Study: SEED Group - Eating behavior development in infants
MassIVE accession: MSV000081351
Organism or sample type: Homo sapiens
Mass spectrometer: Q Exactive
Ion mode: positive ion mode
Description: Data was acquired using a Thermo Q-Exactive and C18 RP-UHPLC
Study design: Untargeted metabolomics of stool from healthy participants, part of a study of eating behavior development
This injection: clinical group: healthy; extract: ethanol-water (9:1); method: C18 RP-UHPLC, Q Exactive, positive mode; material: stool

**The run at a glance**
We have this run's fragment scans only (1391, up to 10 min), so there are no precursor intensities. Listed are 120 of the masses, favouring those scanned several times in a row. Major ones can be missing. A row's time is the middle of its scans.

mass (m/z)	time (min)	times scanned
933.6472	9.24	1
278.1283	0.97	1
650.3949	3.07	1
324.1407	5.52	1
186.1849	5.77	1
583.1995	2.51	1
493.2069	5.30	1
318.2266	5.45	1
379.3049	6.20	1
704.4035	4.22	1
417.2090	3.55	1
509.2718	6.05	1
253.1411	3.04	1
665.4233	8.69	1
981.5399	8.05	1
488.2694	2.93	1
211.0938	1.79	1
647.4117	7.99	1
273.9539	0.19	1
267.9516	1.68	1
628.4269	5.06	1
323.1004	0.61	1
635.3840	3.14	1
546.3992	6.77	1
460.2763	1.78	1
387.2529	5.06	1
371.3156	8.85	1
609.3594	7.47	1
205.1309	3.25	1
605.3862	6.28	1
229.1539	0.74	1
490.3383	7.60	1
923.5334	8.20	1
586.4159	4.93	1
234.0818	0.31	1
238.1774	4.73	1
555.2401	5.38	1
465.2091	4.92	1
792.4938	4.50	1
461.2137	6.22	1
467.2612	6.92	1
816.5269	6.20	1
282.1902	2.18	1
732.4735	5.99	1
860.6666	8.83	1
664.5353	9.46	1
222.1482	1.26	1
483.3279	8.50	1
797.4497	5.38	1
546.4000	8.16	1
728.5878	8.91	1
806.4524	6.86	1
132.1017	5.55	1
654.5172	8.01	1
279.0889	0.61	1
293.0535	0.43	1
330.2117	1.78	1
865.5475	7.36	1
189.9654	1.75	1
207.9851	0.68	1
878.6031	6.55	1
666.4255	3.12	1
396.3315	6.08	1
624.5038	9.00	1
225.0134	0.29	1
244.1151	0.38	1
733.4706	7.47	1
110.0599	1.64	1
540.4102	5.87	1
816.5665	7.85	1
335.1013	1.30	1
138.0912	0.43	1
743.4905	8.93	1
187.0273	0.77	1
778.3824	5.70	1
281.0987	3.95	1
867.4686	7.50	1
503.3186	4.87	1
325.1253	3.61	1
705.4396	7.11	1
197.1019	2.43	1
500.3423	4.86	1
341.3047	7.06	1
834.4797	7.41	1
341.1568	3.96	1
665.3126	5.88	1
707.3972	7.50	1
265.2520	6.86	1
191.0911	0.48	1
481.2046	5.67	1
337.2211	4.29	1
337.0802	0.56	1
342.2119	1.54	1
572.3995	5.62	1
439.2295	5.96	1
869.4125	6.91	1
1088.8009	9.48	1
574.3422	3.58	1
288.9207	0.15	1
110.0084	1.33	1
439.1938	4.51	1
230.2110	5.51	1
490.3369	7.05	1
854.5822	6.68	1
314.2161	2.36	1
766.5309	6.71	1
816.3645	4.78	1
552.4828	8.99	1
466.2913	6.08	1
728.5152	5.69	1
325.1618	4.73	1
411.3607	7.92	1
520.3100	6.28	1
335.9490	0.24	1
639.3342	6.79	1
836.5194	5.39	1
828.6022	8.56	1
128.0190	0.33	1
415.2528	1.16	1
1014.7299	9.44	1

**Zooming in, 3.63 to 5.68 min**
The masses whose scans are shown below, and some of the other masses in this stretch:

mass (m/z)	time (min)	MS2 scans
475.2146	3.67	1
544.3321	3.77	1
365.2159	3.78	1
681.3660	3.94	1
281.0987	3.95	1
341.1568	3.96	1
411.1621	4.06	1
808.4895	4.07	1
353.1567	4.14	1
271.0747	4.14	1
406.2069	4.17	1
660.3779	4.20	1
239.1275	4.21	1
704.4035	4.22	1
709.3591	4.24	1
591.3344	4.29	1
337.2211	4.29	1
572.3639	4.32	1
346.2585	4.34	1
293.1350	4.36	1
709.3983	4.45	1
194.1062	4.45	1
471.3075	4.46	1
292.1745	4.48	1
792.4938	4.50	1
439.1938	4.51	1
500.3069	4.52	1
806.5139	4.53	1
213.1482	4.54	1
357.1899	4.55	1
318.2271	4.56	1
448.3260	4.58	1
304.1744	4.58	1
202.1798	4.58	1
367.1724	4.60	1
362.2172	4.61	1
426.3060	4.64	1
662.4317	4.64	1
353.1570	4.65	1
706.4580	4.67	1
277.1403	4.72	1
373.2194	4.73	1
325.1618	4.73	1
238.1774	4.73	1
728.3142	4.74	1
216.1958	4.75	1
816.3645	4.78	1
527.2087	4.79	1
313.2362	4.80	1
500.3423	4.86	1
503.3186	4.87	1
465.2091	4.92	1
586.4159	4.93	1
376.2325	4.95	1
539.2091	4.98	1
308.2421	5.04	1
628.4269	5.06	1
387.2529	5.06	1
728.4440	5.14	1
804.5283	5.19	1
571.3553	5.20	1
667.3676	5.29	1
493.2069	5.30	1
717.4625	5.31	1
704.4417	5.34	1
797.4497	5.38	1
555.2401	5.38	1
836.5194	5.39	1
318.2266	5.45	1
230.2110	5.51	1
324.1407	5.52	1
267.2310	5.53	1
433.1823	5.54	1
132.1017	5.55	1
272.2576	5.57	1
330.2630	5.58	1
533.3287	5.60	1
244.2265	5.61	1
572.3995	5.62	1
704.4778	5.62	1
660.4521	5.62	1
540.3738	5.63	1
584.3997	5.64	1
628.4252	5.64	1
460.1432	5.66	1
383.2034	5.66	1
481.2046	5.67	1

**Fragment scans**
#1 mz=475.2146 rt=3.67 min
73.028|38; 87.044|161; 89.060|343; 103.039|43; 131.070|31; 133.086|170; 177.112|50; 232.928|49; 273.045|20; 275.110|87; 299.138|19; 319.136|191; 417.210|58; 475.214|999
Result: Formula candidates: C17H35N2O13+, score 0.20. By mass alone: 103.039 C4H7O3+, 89.060 C4H9O2+, 87.044 C4H7O2+, 73.028 C3H5O2+.

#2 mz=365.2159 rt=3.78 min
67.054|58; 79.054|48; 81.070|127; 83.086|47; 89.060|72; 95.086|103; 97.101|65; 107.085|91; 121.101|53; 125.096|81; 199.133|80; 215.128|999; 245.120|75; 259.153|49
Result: Formula candidates: C17H33O8+, score 0.50. By mass alone: 121.101 C9H13+, 107.085 C8H11+, 97.101 C7H13+, 95.086 C7H11+, 89.060 C4H9O2+, 81.070 C6H9+, 67.054 C5H7+.

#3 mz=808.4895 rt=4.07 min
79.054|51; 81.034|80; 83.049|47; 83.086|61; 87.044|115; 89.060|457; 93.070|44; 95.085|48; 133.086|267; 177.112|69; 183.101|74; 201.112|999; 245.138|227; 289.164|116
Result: Ion C36H74NO18+, likely [M+NH4]+ of C36H70O18; structure open.
Possible structures for C36H70O18 [M+NH4]+ (probability):
O=C(O)CCCCCCC(=O)OCCOCCOCCOCCOCCOCCOCCOCCOCCOCCOCCOCCOCCOCCO (in silico) (15%)
O=C(CCCCCCC(=O)OCCOCCOCCOCCOCCOCCOCCO)OCCOCCOCCOCCOCCOCCOCCO (in silico) (5%)
none of these (80%)
Peak formulas, by exact mass:
289.164 C14H25O6+
245.138 C12H21O5+
201.112 C10H17O4+
183.101 C10H15O3+
177.112 C8H17O4+
95.085 C7H11+
93.070 C7H9+
89.060 C4H9O2+
87.044 C4H7O2+
83.086 C6H11+
83.049 C5H7O+
81.034 C5H5O+
79.054 C6H7+

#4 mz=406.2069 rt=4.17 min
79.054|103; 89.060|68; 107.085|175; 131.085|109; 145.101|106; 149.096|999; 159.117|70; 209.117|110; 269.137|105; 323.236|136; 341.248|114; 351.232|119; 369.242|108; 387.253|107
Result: Ion formula probably C18H32NO9+.
Possible structures for C18H28O9 [M+NH4]+ (probability):
beta-Glucopyranosyl-11-hydroxyjasmonic acid, CC(C=CCC1C(=O)CCC1CC(=O)O)OC1OC(CO)C(O)C(O)C1O (19%)
CC=CC(CC1C(=O)CCC1CC(=O)O)OC1OC(CO)C(O)C(O)C1O (14%)
CC(C=CCC1C(=O)CCC1CC(=O)O)OC1(O)C(CO)OCC(O)C1O (4%)
none of these (63%)
Peak formulas, by exact mass:
269.137 C14H21O5+
209.117 C12H17O3+
159.117 C12H15+
149.096 C10H13O+
145.101 C11H13+
131.085 C10H11+
107.085 C8H11+
89.060 C4H9O2+
79.054 C6H7+

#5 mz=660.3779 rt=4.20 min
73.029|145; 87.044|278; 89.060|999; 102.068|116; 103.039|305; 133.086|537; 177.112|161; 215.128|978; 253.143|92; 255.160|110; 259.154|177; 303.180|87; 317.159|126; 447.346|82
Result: Ion C29H58NO15+, likely [M+NH4]+ of C29H54O15; structure open. Likely class: Carboxylic acids and derivatives. This scan alone may not settle the call.
Possible structures for C29H54O15 [M+NH4]+ (probability):
O=C(O)CCCCCCCC(=O)OCCOCCOCCOCCOCCOCCOCCOCCOCCOCC(=O)O (in silico) (19%)
none of these (81%)
Peak formulas, by exact mass:
447.346 C28H47O4+
317.159 C15H25O7+
303.180 C15H27O6+
259.154 C13H23O5+
255.160 C14H23O4+
253.143 C14H21O4+
215.128 C11H19O4+
177.112 C8H17O4+
103.039 C4H7O3+
89.060 C4H9O2+
87.044 C4H7O2+
73.029 C3H5O2+

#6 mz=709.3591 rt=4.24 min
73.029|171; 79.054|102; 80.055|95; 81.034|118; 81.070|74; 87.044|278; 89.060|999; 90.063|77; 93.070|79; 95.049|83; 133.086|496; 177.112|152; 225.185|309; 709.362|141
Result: Ion C31H58NaO16+, likely [M+Na]+ of C31H58O16; structure open. Another ion of the same compound would help confirm this.
Peak formulas, by exact mass:
709.362 C31H58NaO16+ (precursor)
225.185 C14H25O2+
177.112 C8H17O4+
95.049 C6H7O+
93.070 C7H9+
89.060 C4H9O2+
87.044 C4H7O2+
81.070 C6H9+
81.034 C5H5O+
79.054 C6H7+
73.029 C3H5O2+

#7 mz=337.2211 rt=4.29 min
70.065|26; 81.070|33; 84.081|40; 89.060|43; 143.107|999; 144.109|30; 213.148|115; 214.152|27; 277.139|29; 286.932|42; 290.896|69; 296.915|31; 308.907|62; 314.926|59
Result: Ion C16H33O7+, likely [M+H]+ of C16H32O7; structure open.
Possible structures for C16H32O7 [M+H]+ (probability):
CCCCCC(=O)OCCOCCOCCOCCOCCO (14%)
CCOC(=O)CCCCCOCCOCCOCCOCCO (7%)
CCC(C)(C)C(=O)OCCOC(C)(C)OOC(C)(C)OCCO (3%)
none of these (76%)
Peak formulas, by exact mass:
143.107 C8H15O2+
89.060 C4H9O2+

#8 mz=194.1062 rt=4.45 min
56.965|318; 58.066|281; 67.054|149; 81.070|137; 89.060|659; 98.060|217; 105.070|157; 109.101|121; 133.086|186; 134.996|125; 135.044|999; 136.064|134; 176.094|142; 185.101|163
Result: By mass alone: 58.066 C3H8N+.

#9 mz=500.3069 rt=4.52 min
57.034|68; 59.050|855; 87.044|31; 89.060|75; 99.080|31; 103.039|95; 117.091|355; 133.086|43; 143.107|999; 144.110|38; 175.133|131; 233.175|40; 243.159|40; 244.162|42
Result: Tentatively CCCCCC(=O)OCCOCCOCCOCCOCCOCCOCCOCC(=O)O (C22H42O11, [M+NH4]+).
Possible structures for C22H42O11 [M+NH4]+ (probability):
CCCCCC(=O)OCCOCCOCCOCCOCCOCCOCCOCC(=O)O (52%)
none of these (48%)
Peak formulas, by exact mass:
243.159 C13H23O4+
233.175 C12H25O4+
175.133 C9H19O3+
143.107 C8H15O2+
117.091 C6H13O2+
103.039 C4H7O3+
89.060 C4H9O2+
59.050 C3H7O+
57.034 C3H5O+

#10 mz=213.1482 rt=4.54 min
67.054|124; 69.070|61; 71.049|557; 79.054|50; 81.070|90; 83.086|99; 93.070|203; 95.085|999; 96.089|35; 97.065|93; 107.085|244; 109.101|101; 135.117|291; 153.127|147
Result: Composition C12H21O3+; not identified further.
Peak formulas, by exact mass:
153.127 C10H17O+ (C2H4O2 lost)
135.117 C10H15+ (C2H6O3 lost)
109.101 C8H13+
107.085 C8H11+
97.065 C6H9O+
95.085 C7H11+
93.070 C7H9+
83.086 C6H11+
81.070 C6H9+
79.054 C6H7+
71.049 C4H7O+
69.070 C5H9+
67.054 C5H7+

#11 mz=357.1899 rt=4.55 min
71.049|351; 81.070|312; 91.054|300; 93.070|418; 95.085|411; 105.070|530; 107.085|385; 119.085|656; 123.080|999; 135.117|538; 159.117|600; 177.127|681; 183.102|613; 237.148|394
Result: Ion C18H29O7+, likely [M+H]+ of C18H28O7; structure open.
Peak formulas, by exact mass:
237.148 C14H21O3+
183.102 C10H15O3+
177.127 C12H17O+
159.117 C12H15+
135.117 C10H15+
123.080 C8H11O+
119.085 C9H11+
107.085 C8H11+
105.070 C8H9+
95.085 C7H11+
93.070 C7H9+
91.054 C7H7+
81.070 C6H9+
71.049 C4H7O+

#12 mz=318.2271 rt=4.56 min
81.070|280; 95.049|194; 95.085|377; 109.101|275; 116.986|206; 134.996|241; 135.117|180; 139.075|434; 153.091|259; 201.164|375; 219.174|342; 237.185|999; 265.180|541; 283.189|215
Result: Ion C16H32NO5+, likely [M+NH4]+ of C16H28O5; structure open.
Peak formulas, by exact mass:
283.189 C16H27O4+ (H2O + NH3 lost)
265.180 C16H25O3+ (2 H2O + NH3 lost)
237.185 C15H25O2+
219.174 C15H23O+
201.164 C15H21+
153.091 C9H13O2+
139.075 C8H11O2+
135.117 C10H15+
109.101 C8H13+
95.085 C7H11+
95.049 C6H7O+
81.070 C6H9+

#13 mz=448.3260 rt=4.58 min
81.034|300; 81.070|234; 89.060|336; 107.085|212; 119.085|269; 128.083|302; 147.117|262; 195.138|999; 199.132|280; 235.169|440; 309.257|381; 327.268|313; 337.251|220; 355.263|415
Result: By mass alone: 147.117 C11H15+, 119.085 C9H11+, 107.085 C8H11+, 89.060 C4H9O2+, 81.070 C6H9+.

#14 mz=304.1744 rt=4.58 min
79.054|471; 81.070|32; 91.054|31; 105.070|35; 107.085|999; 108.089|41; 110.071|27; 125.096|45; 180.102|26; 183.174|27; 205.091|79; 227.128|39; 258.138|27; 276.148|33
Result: Ion C14H26NO6+, likely [M+NH4]+ of C14H22O6; structure open.
Peak formulas, by exact mass:
125.096 C8H13O+
107.085 C8H11+
79.054 C6H7+

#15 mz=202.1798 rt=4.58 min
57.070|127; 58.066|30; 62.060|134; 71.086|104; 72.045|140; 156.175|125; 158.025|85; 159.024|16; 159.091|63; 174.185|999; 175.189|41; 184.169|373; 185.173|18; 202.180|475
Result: Ion C11H24NO2+, likely [M+H]+ of C11H23NO2; structure open.
Possible structures for C11H23NO2 [M+H]+ (probability):
CCCCCCCCN(C=O)CCO (in silico) (19%)
none of these (81%)
Peak formulas, by exact mass:
202.180 C11H24NO2+ (precursor)
184.169 C11H22NO+ (H2O lost)
174.185 C10H24NO+ (CO lost)
156.175 C10H22N+ (CH2O2 lost)
72.045 C3H6NO+
71.086 C5H11+
62.060 C2H8NO+
57.070 C4H9+

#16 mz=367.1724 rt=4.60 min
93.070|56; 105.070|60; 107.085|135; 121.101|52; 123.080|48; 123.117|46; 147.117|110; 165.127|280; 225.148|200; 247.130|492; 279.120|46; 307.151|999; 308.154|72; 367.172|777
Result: Ion C17H28NaO7+, likely [M+Na]+ of C17H28O7; structure open. Likely class: Carboxylic acids and derivatives.
Peak formulas, by exact mass:
367.172 C17H28NaO7+ (precursor)
307.151 C15H24NaO5+ (C2H4O2 lost)
279.120 C13H20NaO5+ (C4H8O2 lost)
247.130 C13H20NaO3+
225.148 C13H21O3+
165.127 C11H17O+
147.117 C11H15+
123.117 C9H15+
123.080 C8H11O+
121.101 C9H13+
107.085 C8H11+
105.070 C8H9+
93.070 C7H9+

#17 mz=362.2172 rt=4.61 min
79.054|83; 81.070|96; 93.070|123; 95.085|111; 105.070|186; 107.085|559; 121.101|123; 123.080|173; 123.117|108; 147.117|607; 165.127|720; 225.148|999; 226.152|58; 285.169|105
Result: Comes out with scan 16, and together they fit one molecule, C17H28O7, as [M+Na]+ there and [M+NH4]+ here. The ion is then C17H32NO7+.
Peak formulas, by exact mass:
285.169 C15H25O5+ (C2H7NO2 lost)
225.148 C13H21O3+
165.127 C11H17O+
147.117 C11H15+
123.117 C9H15+
123.080 C8H11O+
121.101 C9H13+
107.085 C8H11+
105.070 C8H9+
95.085 C7H11+
93.070 C7H9+
81.070 C6H9+
79.054 C6H7+

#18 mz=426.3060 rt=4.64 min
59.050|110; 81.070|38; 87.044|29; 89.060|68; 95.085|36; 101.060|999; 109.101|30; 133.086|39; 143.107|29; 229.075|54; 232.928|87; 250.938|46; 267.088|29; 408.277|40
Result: Ion C20H44NO8+, likely [M+NH4]+ of C20H40O8; structure open. Likely class: Carboxylic acids and derivatives.
Possible structures for C20H40O8 [M+NH4]+ (probability):
CC(=O)OCC(C)OCC(C)OCC(C)OCC(C)OCC(C)OCC(C)O (in silico) (11%)
CC(=O)OC(C)COC(C)COC(C)COC(C)COC(C)COC(C)CO (in silico) (3%)
none of these (86%)
Peak formulas, by exact mass:
101.060 C5H9O2+
89.060 C4H9O2+
59.050 C3H7O+

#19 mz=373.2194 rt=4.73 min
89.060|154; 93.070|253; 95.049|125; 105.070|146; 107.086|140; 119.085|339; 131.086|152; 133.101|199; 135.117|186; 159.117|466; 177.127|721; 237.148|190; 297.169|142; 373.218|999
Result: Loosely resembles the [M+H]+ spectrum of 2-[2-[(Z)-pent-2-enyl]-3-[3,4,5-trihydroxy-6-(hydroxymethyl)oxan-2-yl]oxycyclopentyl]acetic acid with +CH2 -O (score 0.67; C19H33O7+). Formula candidates: C19H33O7+, score 0.65; C17H34NaO7+, score 0.13. Top candidate: [M+H]+ of C19H32O7. Under C19H33O7+: peaks explained: 297.169 C16H25O5+, 237.148 C14H21O3+, 177.127 C12H17O+, 159.117 C12H15+, 135.117 C10H15+, 131.086 C10H11+, 119.085 C9H11+, 107.086 C8H11+, 105.070 C8H9+, 95.049 C6H7O+, 93.070 C7H9+, 89.060 C4H9O2+.

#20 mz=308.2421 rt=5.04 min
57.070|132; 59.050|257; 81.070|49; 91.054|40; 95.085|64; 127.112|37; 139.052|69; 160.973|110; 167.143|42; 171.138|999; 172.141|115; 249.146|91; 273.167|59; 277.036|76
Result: By mass alone: 95.085 C7H11+, 59.050 C3H7O+, 57.070 C4H9+.

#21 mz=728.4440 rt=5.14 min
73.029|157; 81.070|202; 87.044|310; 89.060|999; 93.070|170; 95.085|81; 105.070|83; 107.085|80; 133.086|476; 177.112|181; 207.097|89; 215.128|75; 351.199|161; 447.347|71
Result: Ion formula probably C34H66NO15+. This scan alone may not settle the call.
Possible structures for C34H62O15 [M+NH4]+ (probability):
O=C(O)CCCCCCCC(=O)OCCOCCOCCOCCOCCOCCOCCOCCOC(=O)CCCCCCCC(=O)O (in silico) (10%)
none of these (90%)
Peak formulas, by exact mass:
351.199 C16H31O8+
215.128 C11H19O4+
177.112 C8H17O4+
107.085 C8H11+
105.070 C8H9+
95.085 C7H11+
93.070 C7H9+
89.060 C4H9O2+
87.044 C4H7O2+
81.070 C6H9+
73.029 C3H5O2+

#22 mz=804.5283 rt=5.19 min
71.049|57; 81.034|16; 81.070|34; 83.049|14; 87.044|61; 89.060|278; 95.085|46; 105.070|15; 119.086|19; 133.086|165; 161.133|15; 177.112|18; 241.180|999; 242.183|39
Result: By mass alone: 89.060 C4H9O2+, 87.044 C4H7O2+.

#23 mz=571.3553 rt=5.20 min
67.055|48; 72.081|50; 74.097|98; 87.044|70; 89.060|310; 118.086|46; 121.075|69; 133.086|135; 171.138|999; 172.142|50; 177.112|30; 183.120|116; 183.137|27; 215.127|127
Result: By mass alone: 121.075 C7H9N2+, 89.060 C4H9O2+, 87.044 C4H7O2+, 74.097 C4H12N+, 72.081 C4H10N+.

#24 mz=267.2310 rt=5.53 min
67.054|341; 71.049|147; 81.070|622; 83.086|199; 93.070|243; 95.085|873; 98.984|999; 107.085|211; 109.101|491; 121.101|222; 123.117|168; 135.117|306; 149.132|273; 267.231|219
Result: Ion C17H31O2+, likely [M+H]+ of C17H30O2; structure open.
Peak formulas, by exact mass:
267.231 C17H31O2+ (precursor)
149.132 C11H17+
135.117 C10H15+
123.117 C9H15+
121.101 C9H13+
109.101 C8H13+
107.085 C8H11+
95.085 C7H11+
93.070 C7H9+
83.086 C6H11+
81.070 C6H9+
71.049 C4H7O+
67.054 C5H7+

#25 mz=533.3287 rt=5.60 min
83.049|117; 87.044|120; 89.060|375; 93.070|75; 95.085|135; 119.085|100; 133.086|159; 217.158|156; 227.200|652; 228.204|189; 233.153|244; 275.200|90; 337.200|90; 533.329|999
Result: By mass alone: 119.085 C9H11+, 95.085 C7H11+, 93.070 C7H9+, 89.060 C4H9O2+, 87.044 C4H7O2+.

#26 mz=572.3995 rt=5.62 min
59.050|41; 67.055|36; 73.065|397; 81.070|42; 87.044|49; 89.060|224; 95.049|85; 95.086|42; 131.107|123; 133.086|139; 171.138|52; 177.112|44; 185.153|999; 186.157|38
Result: Tentatively CCCCCCCCC(=O)OCCOCCOCCOCCOCCOCCOCCOCCOCCO (C27H54O11, [M+NH4]+).
Possible structures for C27H54O11 [M+NH4]+ (probability):
CCCCCCCCC(=O)OCCOCCOCCOCCOCCOCCOCCOCCOCCO (63%)
none of these (37%)
Peak formulas, by exact mass:
185.153 C11H21O2+
177.112 C8H17O4+
171.138 C10H19O2+
131.107 C7H15O2+
95.086 C7H11+
95.049 C6H7O+
89.060 C4H9O2+
87.044 C4H7O2+
81.070 C6H9+
73.065 C4H9O+
59.050 C3H7O+

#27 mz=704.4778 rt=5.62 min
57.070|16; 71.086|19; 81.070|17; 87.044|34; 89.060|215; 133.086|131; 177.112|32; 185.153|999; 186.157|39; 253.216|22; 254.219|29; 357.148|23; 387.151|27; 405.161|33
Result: Tentatively CCCCCCCCC(=O)OCCOCCOCCOCCOCCOCCOCCOCCOCCOCCOCCOCCO (C33H66O14, [M+NH4]+). Likely class: Fatty Acyls.
Possible structures for C33H66O14 [M+NH4]+ (probability):
CCCCCCCCC(=O)OCCOCCOCCOCCOCCOCCOCCOCCOCCOCCOCCOCCO (68%)
none of these (32%)
Peak formulas, by exact mass:
185.153 C11H21O2+
89.060 C4H9O2+

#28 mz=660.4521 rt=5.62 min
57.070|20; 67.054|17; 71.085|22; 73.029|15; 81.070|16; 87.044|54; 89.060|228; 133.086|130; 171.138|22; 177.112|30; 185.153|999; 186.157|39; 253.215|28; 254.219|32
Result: Likely CCCCCCCCC(=O)OCCOCCOCCOCCOCCOCCOCCOCCOCCOCCOCCO (C31H62O13, [M+NH4]+).
Possible structures for C31H62O13 [M+NH4]+ (probability):
CCCCCCCCC(=O)OCCOCCOCCOCCOCCOCCOCCOCCOCCOCCOCCO (72%)
none of these (28%)
Peak formulas, by exact mass:
185.153 C11H21O2+
89.060 C4H9O2+
87.044 C4H7O2+

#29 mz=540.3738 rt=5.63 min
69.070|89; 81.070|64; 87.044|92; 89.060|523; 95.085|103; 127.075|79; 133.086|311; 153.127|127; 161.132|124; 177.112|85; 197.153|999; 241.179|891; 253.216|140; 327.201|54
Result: Ion C26H54NO10+, likely [M+NH4]+ of C26H50O10; structure open.
Peak formulas, by exact mass:
327.201 C14H31O8+
253.216 C16H29O2+
241.179 C14H25O3+
197.153 C12H21O2+
177.112 C8H17O4+
161.132 C12H17+
153.127 C10H17O+
127.075 C7H11O2+
95.085 C7H11+
89.060 C4H9O2+
87.044 C4H7O2+
81.070 C6H9+
69.070 C5H9+

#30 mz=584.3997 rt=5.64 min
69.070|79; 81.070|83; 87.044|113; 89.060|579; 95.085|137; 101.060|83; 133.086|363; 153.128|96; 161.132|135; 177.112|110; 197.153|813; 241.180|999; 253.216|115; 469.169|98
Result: Ion C28H58NO11+, likely [M+NH4]+ of C28H54O11; structure open.
Possible structures for C28H54O11 [M+NH4]+ (probability):
C=CCCCCCCCC(=O)OCCOCCOCCOCCOCCOCCOCCOCCOCCO (in silico) (15%)
none of these (85%)
Peak formulas, by exact mass:
253.216 C16H29O2+
241.180 C14H25O3+
197.153 C12H21O2+
177.112 C8H17O4+
161.132 C12H17+
153.128 C10H17O+
101.060 C5H9O2+
95.085 C7H11+
89.060 C4H9O2+
87.044 C4H7O2+
81.070 C6H9+
69.070 C5H9+

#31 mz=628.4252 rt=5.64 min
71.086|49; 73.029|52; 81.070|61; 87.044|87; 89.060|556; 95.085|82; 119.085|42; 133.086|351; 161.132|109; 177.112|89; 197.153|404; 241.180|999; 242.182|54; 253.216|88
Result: Ion C30H62NO12+, likely [M+NH4]+ of C30H58O12; structure open.
Possible structures for C30H58O12 [M+NH4]+ (probability):
C=CCCCCCCCC(=O)OCCOCCOCCOCCOCCOCCOCCOCCOCCOCCO (in silico) (13%)
none of these (87%)
Peak formulas, by exact mass:
253.216 C16H29O2+
241.180 C14H25O3+
197.153 C12H21O2+
177.112 C8H17O4+
161.132 C12H17+
119.085 C9H11+
95.085 C7H11+
89.060 C4H9O2+
87.044 C4H7O2+
81.070 C6H9+
73.029 C3H5O2+
71.086 C5H11+

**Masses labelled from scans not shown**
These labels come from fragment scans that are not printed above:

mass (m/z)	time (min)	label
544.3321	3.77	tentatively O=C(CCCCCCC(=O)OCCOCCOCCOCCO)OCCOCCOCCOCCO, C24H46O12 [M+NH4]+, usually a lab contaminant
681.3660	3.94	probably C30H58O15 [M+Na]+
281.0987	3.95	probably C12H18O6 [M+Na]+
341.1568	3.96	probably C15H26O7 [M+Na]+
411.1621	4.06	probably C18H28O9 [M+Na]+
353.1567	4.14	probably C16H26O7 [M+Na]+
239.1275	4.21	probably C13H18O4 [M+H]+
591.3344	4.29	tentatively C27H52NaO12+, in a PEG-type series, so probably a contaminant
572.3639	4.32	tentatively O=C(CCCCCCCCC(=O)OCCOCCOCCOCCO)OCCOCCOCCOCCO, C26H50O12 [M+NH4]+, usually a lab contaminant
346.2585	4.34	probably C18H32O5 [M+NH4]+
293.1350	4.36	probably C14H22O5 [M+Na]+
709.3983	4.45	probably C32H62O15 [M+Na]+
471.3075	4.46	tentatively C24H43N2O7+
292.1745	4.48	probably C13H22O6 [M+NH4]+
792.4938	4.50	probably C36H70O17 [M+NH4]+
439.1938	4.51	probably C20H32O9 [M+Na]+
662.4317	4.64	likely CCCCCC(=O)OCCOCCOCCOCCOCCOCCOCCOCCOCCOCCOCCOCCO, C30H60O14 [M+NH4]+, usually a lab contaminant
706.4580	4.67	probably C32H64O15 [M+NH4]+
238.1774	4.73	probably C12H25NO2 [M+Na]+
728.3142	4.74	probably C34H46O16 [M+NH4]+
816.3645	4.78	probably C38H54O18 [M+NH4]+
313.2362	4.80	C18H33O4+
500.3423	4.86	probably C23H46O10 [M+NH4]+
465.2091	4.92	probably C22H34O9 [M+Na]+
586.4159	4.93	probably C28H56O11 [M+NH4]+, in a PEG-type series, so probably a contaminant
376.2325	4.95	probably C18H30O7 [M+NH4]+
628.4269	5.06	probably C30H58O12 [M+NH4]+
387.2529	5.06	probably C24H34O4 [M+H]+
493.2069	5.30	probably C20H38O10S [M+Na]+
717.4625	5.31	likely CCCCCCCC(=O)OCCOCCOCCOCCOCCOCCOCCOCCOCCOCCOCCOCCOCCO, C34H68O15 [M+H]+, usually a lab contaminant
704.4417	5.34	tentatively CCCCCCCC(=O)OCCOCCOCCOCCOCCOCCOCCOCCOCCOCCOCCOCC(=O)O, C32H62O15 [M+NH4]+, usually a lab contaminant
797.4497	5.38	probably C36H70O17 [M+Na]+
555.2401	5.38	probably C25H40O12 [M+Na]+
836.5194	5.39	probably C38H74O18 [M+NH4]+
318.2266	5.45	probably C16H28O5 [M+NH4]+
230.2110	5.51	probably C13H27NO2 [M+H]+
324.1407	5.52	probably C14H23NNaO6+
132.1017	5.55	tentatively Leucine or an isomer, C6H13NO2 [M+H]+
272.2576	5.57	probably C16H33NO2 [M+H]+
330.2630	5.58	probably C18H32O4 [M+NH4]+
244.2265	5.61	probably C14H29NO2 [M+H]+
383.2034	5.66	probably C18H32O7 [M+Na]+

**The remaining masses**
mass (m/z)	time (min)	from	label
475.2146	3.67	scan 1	no label
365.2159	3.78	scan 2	no label
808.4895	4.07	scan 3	probably C36H70O18 [M+NH4]+
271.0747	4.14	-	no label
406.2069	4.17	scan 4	tentatively C18H32NO9+
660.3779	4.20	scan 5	probably C29H54O15 [M+NH4]+
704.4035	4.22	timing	probably [M+NH4]+ of the molecule that gives 709.3591 (C31H58O16)
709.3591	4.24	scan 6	probably C31H58O16 [M+Na]+
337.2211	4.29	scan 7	probably C16H32O7 [M+H]+
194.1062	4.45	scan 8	no label
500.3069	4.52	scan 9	tentatively CCCCCC(=O)OCCOCCOCCOCCOCCOCCOCCOCC(=O)O, C22H42O11 [M+NH4]+, usually a lab contaminant
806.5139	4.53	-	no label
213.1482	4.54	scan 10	C12H21O3+
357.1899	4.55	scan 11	probably C18H28O7 [M+H]+
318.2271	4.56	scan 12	probably C16H28O5 [M+NH4]+
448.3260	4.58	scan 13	no label
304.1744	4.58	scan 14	probably C14H22O6 [M+NH4]+
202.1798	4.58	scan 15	probably C11H23NO2 [M+H]+
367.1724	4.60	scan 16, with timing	probably [M+Na]+ of the molecule that gives 362.2172 (C17H28O7)
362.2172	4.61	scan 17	probably C17H28O7 [M+NH4]+
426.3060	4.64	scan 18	probably C20H40O8 [M+NH4]+
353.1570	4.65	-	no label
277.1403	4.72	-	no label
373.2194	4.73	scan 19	no label
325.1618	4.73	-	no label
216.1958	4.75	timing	probably [M+H]+ of the molecule that gives 238.1774 (C12H25NO2)
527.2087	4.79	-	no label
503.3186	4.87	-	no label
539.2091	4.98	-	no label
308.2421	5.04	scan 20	no label
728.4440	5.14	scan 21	tentatively C34H66NO15+
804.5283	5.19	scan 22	no label
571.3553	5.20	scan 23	no label
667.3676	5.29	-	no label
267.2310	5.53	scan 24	probably C17H30O2 [M+H]+
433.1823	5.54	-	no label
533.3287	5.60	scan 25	no label
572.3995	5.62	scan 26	tentatively CCCCCCCCC(=O)OCCOCCOCCOCCOCCOCCOCCOCCOCCO, C27H54O11 [M+NH4]+, usually a lab contaminant
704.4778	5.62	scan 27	tentatively CCCCCCCCC(=O)OCCOCCOCCOCCOCCOCCOCCOCCOCCOCCOCCOCCO, C33H66O14 [M+NH4]+, usually a lab contaminant
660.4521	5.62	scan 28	likely CCCCCCCCC(=O)OCCOCCOCCOCCOCCOCCOCCOCCOCCOCCOCCO, C31H62O13 [M+NH4]+, usually a lab contaminant
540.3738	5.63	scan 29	probably C26H50O10 [M+NH4]+
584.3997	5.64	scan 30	probably C28H54O11 [M+NH4]+
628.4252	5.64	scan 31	probably C30H58O12 [M+NH4]+
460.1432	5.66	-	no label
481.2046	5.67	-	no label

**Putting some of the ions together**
- At 4.24 min, 2 masses probably come from one molecule, C31H58O16: 709.3591 [M+Na]+ and 704.4035 [M+NH4]+.
- At 4.61 min, 2 masses probably come from one molecule, C17H28O7: 362.2172 [M+NH4]+ and 367.1724 [M+Na]+.
- At 4.73 min, 2 masses probably come from one molecule, C12H25NO2: 238.1774 [M+Na]+ and 216.1958 [M+H]+.